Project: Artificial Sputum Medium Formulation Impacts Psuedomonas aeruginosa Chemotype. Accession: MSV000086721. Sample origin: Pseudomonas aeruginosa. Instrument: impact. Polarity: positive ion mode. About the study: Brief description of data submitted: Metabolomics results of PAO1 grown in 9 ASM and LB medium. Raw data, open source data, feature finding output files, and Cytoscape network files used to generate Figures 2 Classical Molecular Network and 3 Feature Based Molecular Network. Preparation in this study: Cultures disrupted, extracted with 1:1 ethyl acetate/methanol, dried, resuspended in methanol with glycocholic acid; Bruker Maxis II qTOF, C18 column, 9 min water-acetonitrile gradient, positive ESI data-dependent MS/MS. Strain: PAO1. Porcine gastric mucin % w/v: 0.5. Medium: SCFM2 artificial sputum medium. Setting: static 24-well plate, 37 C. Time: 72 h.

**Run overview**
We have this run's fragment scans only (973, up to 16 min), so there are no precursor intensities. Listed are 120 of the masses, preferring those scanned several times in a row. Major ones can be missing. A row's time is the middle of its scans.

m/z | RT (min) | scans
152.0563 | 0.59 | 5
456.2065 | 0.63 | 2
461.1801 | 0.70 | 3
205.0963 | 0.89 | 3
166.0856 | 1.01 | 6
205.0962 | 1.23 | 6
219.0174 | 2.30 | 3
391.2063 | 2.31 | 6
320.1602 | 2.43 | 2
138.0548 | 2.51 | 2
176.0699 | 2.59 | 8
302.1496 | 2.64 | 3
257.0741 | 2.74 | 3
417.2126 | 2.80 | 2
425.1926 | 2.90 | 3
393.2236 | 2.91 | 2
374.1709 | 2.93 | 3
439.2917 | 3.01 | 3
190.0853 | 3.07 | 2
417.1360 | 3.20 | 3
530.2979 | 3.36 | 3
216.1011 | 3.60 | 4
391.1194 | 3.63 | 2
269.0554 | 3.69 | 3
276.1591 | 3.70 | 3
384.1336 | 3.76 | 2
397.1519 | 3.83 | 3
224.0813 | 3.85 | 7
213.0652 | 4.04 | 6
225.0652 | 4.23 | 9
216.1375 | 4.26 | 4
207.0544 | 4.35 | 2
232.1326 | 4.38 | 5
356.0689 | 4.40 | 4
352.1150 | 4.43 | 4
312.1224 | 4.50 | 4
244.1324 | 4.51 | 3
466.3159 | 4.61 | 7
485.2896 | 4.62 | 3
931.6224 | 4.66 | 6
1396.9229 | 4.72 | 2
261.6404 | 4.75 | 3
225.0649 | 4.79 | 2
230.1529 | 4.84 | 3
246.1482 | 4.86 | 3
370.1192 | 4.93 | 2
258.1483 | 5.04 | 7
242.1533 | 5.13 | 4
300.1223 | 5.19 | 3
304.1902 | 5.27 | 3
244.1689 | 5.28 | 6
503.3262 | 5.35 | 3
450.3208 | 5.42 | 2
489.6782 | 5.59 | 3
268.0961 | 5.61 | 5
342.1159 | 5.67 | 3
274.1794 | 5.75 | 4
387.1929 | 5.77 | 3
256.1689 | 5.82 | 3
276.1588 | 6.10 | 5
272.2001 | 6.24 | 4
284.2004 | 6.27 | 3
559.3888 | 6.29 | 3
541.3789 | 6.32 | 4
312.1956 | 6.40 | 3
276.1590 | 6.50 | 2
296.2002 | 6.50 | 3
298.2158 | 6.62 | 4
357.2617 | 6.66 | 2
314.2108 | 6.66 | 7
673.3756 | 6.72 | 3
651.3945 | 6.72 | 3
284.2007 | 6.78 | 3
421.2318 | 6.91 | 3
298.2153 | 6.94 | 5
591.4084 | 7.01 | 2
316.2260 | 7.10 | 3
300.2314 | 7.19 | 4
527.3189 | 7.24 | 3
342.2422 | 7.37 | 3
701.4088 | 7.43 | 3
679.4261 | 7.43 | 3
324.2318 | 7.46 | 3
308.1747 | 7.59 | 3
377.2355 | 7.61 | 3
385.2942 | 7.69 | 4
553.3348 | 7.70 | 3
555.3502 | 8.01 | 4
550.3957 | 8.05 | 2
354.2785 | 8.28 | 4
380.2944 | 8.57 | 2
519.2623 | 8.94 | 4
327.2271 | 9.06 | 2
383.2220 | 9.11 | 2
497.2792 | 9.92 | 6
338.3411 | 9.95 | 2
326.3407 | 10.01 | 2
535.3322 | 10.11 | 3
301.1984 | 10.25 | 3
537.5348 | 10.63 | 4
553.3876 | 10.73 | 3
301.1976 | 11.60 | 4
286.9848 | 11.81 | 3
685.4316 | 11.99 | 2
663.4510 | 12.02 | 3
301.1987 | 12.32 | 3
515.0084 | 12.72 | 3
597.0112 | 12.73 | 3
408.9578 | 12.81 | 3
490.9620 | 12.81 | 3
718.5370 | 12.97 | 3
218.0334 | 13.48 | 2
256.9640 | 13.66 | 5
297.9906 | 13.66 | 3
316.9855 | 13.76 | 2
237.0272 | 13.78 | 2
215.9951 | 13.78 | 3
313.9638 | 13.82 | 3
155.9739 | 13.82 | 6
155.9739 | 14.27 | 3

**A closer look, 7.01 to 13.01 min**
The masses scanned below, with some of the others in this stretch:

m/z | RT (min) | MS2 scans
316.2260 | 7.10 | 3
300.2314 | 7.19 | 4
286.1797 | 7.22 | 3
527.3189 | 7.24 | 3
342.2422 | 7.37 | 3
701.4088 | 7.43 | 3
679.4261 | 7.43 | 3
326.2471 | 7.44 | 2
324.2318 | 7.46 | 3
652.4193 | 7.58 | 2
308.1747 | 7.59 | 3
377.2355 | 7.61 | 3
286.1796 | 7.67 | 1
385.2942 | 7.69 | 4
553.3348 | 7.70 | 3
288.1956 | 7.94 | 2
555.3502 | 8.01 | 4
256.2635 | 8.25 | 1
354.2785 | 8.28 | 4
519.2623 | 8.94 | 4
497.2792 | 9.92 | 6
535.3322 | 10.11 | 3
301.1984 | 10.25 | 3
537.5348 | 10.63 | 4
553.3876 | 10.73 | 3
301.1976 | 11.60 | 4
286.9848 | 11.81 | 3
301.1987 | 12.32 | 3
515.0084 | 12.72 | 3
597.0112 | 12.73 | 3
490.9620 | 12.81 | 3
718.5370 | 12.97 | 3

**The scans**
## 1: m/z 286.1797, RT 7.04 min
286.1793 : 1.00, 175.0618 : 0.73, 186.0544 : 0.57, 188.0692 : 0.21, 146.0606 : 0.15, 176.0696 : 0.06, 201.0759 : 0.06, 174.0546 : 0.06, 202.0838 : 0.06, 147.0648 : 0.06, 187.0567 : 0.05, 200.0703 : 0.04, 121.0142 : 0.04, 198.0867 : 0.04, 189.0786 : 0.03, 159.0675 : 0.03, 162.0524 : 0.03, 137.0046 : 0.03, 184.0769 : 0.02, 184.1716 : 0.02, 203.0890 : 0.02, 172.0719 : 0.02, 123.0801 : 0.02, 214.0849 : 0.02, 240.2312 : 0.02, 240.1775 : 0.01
Likely formula C18H23NO2 ([M+H]+, ion C18H24NO2+). Class: Quinolines and derivatives.
Annotated peaks: m/z 286.1793 C18H24NO2+ (precursor) | m/z 200.0703 C12H10NO2+ (C6H14 lost) | m/z 188.0692 C11H10NO2+ (C7H14 lost) | m/z 186.0544 C11H8NO2+ | m/z 176.0696 C10H10NO2+ | m/z 175.0618 C10H9NO2+• | m/z 174.0546 C10H8NO2+ | m/z 146.0606 C9H8NO+

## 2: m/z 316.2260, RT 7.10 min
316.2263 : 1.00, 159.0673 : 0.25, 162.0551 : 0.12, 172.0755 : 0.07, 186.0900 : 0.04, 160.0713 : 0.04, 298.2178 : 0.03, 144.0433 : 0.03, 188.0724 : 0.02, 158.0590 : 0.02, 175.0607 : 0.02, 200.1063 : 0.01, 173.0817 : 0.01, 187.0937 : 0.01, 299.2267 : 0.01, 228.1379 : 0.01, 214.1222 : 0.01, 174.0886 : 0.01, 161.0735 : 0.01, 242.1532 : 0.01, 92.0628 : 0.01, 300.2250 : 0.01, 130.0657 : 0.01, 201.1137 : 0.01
Likely formula C20H29NO2 ([M+H]+, ion C20H30NO2+). Class: Quinolines and derivatives.
Ranked candidates for C20H29NO2 [M+H]+: CCCCCCCCCCCc1cc(O)c2ccccc2[n+]1[O-] (in silico), p=0.13 | none of these, p=0.87
Annotated peaks: m/z 316.2263 C20H30NO2+ (precursor) | m/z 200.1063 C13H14NO+ | m/z 186.0900 C12H12NO+ | m/z 172.0755 C11H10NO+ | m/z 162.0551 C9H8NO2+ | m/z 159.0673 C10H9NO+• | m/z 158.0590 C10H8NO+ | m/z 144.0433 C9H6NO+

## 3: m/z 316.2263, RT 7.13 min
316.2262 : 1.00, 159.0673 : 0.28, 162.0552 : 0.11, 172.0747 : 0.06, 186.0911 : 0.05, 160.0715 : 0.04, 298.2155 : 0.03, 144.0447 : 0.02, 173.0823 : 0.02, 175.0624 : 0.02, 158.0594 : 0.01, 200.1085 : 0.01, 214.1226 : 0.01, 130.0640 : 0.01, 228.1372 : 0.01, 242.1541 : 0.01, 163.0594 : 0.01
Likely formula C20H29NO2 ([M+H]+, ion C20H30NO2+). Class: Quinolines and derivatives.
Ranked candidates for C20H29NO2 [M+H]+: CCCCCCCCCCCc1cc(O)c2ccccc2[n+]1[O-] (in silico), p=0.13 | none of these, p=0.87
Annotated peaks: m/z 316.2262 C20H30NO2+ (precursor) | m/z 298.2155 C20H28NO+ (H2O lost) | m/z 186.0911 C12H12NO+ | m/z 172.0747 C11H10NO+ | m/z 162.0552 C9H8NO2+ | m/z 159.0673 C10H9NO+• | m/z 144.0447 C9H6NO+

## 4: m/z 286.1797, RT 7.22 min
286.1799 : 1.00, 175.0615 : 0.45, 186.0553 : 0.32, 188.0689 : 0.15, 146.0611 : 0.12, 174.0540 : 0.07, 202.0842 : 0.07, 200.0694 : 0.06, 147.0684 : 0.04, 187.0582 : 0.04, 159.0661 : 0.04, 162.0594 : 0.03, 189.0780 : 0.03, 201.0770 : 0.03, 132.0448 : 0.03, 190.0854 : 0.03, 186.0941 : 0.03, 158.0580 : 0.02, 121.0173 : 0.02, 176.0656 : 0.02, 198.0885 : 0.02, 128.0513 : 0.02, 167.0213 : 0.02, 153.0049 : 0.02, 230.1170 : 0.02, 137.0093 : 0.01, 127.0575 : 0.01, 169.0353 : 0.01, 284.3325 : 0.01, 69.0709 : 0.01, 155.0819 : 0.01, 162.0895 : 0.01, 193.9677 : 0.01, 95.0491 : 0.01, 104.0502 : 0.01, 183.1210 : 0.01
Likely formula C18H23NO2 ([M+H]+, ion C18H24NO2+). Class: Quinolines and derivatives.
Annotated peaks: m/z 286.1799 C18H24NO2+ (precursor) | m/z 200.0694 C12H10NO2+ (C6H14 lost) | m/z 190.0854 C11H12NO2+ (C7H12 lost) | m/z 186.0553 C11H8NO2+ | m/z 175.0615 C10H9NO2+• | m/z 174.0540 C10H8NO2+ | m/z 132.0448 C8H6NO+

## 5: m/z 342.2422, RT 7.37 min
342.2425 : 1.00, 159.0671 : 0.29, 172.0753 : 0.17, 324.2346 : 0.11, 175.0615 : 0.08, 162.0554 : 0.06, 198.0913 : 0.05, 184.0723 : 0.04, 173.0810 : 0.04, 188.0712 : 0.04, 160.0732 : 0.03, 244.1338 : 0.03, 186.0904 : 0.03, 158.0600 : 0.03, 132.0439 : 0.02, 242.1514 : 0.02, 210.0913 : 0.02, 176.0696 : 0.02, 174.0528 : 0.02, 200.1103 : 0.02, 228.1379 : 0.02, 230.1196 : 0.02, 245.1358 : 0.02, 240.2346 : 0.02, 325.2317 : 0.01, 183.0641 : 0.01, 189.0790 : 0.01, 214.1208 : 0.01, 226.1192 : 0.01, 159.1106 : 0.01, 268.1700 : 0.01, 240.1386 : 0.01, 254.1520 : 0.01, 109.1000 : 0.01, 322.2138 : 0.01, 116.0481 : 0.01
Likely formula C22H31NO2 ([M+H]+, ion C22H32NO2+). Class: Quinolines and derivatives.
Annotated peaks: m/z 342.2425 C22H32NO2+ (precursor) | m/z 268.1700 C18H22NO+ (C4H10O lost) | m/z 254.1520 C17H20NO+ (C5H12O lost) | m/z 244.1338 C15H18NO2+ (C7H14 lost) | m/z 240.1386 C16H18NO+ | m/z 228.1379 C15H18NO+ | m/z 198.0913 C13H12NO+ | m/z 188.0712 C11H10NO2+ | m/z 186.0904 C12H12NO+ | m/z 176.0696 C10H10NO2+ | m/z 175.0615 C10H9NO2+• | m/z 172.0753 C11H10NO+ | m/z 162.0554 C9H8NO2+ | m/z 159.0671 C10H9NO+• | m/z 158.0600 C10H8NO+ | m/z 132.0439 C8H6NO+ | m/z 109.1000 C8H13+

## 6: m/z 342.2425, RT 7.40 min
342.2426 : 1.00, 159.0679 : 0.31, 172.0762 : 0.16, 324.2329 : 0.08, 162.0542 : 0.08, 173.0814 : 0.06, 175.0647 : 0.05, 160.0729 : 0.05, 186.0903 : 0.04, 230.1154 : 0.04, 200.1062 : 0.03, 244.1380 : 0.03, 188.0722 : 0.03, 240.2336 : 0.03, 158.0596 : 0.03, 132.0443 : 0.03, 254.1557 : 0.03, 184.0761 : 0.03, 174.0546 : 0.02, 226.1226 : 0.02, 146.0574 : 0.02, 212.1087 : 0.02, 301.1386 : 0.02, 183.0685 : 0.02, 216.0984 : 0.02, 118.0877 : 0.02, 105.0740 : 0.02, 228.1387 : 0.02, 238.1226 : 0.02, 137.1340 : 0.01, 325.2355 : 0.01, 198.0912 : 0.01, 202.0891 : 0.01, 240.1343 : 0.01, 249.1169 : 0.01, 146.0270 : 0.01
Likely formula C22H31NO2 ([M+H]+, ion C22H32NO2+). Class: Quinolines and derivatives.
Annotated peaks: m/z 342.2426 C22H32NO2+ (precursor) | m/z 324.2329 C22H30NO+ (H2O lost) | m/z 228.1387 C15H18NO+ | m/z 226.1226 C15H16NO+ | m/z 200.1062 C13H14NO+ | m/z 198.0912 C13H12NO+ | m/z 186.0903 C12H12NO+ | m/z 184.0761 C12H10NO+ | m/z 174.0546 C10H8NO2+ | m/z 172.0762 C11H10NO+ | m/z 162.0542 C9H8NO2+ | m/z 159.0679 C10H9NO+• | m/z 158.0596 C10H8NO+ | m/z 132.0443 C8H6NO+

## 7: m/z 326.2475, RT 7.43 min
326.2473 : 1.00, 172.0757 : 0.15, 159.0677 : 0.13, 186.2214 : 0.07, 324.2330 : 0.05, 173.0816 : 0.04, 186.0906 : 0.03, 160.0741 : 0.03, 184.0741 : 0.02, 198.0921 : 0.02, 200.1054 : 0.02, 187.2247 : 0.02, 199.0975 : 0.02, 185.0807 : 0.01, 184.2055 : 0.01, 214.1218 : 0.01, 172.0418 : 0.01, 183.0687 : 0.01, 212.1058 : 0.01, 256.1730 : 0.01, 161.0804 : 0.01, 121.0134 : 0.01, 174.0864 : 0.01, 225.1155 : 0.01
Likely formula C22H31NO ([M+H]+, ion C22H32NO+). Class: Quinolines and derivatives.
Annotated peaks: m/z 326.2473 C22H32NO+ (precursor) | m/z 214.1218 C14H16NO+ | m/z 212.1058 C14H14NO+ | m/z 200.1054 C13H14NO+ | m/z 186.0906 C12H12NO+ | m/z 184.2055 C12H26N+ | m/z 172.0757 C11H10NO+ | m/z 159.0677 C10H9NO+•

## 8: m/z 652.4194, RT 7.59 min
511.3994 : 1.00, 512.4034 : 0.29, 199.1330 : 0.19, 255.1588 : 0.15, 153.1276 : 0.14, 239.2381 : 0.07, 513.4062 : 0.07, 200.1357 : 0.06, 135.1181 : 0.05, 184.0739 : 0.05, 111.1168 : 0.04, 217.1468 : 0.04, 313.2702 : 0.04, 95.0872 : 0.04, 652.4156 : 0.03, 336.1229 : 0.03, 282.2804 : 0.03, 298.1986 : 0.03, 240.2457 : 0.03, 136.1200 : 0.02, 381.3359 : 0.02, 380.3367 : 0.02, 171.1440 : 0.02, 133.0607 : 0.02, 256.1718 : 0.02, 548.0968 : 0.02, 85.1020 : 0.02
Composition C32H63NO10P+; not identified further. Class: Glycerophospholipids.
Annotated peaks: m/z 652.4156 C32H63NO10P+ (precursor) | m/z 511.3994 C30H55O6+ | m/z 255.1588 C14H23O4+ | m/z 199.1330 C11H19O3+ | m/z 184.0739 C5H15NO4P+ | m/z 153.1276 C10H17O+ | m/z 111.1168 C8H15+

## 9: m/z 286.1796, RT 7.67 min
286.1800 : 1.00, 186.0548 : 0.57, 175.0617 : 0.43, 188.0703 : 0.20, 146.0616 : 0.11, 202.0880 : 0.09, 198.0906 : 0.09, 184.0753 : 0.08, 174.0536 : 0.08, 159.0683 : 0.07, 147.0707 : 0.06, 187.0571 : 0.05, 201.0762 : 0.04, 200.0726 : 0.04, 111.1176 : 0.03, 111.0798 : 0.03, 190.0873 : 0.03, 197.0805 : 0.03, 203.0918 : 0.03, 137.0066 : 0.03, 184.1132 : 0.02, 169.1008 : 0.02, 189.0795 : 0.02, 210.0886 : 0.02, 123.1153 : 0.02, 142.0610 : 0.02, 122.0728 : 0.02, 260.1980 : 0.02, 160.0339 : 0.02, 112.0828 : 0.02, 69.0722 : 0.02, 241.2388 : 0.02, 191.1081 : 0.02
Likely formula C18H23NO2 ([M+H]+, ion C18H24NO2+). Class: Quinolines and derivatives.
Annotated peaks: m/z 286.1800 C18H24NO2+ (precursor) | m/z 198.0906 C13H12NO+ (C5H12O lost) | m/z 188.0703 C11H10NO2+ (C7H14 lost) | m/z 186.0548 C11H8NO2+ | m/z 184.0753 C12H10NO+ | m/z 175.0617 C10H9NO2+• | m/z 174.0536 C10H8NO2+ | m/z 169.1008 C13H13+ | m/z 159.0683 C10H9NO+• | m/z 111.0798 C7H11O+

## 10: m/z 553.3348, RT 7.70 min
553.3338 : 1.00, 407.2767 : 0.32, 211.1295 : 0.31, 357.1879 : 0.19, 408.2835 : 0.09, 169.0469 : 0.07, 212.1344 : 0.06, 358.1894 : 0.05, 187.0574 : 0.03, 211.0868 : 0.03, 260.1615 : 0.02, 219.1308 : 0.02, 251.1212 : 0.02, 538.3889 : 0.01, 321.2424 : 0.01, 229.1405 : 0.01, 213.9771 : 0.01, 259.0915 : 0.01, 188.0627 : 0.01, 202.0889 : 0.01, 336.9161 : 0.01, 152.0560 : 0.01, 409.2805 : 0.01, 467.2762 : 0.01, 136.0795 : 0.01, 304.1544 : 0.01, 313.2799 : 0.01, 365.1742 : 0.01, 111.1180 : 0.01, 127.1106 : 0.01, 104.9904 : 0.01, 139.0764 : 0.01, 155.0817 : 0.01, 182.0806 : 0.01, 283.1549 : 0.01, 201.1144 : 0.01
Likely formula C28H50O9 ([M+Na]+, ion C28H50NaO9+). Class: Fatty Acyls.
Ranked candidates for C28H50O9 [M+Na]+: CCCCCCC=CCC(CC(=O)OC(CCCCCCC)CC(=O)O)OC1OC(C)C(O)C(O)C1O, p=0.12 | CCCCCCCC=CC(CC(=O)O)OC(=O)CC(CCCCCCC)OC1OC(C)C(O)C(O)C1O (in silico), p=0.11 | none of these, p=0.77
Annotated peaks: m/z 553.3338 C28H50NaO9+ (precursor) | m/z 407.2767 C22H40NaO5+ | m/z 321.2424 C20H33O3+ | m/z 211.1295 C10H20NaO3+ | m/z 187.0574 C6H12NaO5+ | m/z 169.0469 C6H10NaO4+

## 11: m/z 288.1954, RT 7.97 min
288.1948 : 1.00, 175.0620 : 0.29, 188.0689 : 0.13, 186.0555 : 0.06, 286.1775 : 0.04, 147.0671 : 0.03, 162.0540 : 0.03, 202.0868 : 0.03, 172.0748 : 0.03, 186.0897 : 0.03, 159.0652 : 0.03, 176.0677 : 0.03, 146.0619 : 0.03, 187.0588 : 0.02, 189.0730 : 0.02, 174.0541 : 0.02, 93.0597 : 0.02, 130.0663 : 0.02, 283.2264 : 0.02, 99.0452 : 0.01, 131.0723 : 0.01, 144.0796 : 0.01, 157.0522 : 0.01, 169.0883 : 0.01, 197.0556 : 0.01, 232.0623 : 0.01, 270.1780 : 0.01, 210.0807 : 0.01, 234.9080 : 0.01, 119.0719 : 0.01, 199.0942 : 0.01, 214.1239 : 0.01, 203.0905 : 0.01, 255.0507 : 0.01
Composition C18H26NO2+; not identified further. Class: Quinolines and derivatives.
Annotated peaks: m/z 288.1948 C18H26NO2+ (precursor) | m/z 202.0868 C12H12NO2+ (C6H14 lost) | m/z 175.0620 C10H9NO2+• | m/z 174.0541 C10H8NO2+ | m/z 172.0748 C11H10NO+ | m/z 162.0540 C9H8NO2+ | m/z 147.0671 C9H9NO+• | m/z 144.0796 C10H10N+

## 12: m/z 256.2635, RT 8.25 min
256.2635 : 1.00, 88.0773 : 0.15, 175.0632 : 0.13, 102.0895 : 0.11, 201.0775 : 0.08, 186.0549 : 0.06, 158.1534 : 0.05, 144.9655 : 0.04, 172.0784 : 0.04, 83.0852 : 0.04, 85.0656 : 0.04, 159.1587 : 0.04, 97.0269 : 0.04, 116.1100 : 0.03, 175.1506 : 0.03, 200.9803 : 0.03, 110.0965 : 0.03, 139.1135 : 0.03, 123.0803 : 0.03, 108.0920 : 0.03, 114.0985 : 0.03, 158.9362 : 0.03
Composition C16H34NO+; not identified further. This scan alone may not settle the call.

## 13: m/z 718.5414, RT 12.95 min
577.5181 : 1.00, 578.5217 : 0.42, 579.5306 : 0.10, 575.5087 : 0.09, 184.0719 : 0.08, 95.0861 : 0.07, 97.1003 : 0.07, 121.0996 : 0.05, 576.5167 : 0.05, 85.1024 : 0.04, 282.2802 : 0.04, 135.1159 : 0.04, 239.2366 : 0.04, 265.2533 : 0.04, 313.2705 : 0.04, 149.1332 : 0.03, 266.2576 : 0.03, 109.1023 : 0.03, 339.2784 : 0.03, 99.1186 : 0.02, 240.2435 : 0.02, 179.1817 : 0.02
Small ions: 97.1003 C7H13+, 95.0861 C7H11+. Formula: undetermined. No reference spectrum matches.

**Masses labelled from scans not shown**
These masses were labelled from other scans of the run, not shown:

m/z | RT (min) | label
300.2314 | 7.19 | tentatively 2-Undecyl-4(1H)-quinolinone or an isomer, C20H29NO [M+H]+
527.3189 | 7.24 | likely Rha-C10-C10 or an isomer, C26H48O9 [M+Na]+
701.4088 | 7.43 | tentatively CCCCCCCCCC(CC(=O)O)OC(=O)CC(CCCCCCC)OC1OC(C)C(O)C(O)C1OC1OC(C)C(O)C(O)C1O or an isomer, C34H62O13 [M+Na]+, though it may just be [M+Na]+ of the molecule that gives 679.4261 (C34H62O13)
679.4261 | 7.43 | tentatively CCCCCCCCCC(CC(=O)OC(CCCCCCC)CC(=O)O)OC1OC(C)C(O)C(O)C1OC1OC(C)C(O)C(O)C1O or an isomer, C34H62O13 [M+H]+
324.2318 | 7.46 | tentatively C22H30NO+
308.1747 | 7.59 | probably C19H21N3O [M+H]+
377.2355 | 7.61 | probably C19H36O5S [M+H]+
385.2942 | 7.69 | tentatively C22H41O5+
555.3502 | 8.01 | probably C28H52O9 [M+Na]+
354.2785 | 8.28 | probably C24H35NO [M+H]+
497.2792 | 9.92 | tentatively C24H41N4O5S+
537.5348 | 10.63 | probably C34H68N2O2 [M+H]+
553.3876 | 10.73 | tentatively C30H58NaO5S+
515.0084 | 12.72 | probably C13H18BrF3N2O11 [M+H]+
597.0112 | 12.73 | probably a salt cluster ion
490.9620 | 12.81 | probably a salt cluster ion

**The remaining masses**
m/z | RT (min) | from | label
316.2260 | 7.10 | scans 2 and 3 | probably C20H29NO2 [M+H]+
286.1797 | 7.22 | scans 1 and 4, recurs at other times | probably C18H23NO2 [M+H]+ (perhaps background, or a peak's tail)
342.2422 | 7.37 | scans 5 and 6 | probably C22H31NO2 [M+H]+
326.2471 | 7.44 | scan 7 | probably C22H31NO [M+H]+
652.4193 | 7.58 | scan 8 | C32H63NO10P+
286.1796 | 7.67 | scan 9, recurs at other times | probably C18H23NO2 [M+H]+ (perhaps background, or a peak's tail)
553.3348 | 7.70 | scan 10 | probably C28H50O9 [M+Na]+
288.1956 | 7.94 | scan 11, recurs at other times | C18H26NO2+ (perhaps background, or a peak's tail)
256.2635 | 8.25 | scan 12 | probably C16H34NO+
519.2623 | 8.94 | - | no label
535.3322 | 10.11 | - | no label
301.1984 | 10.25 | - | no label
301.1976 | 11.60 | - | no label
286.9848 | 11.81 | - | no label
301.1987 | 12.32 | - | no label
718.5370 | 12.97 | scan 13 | no label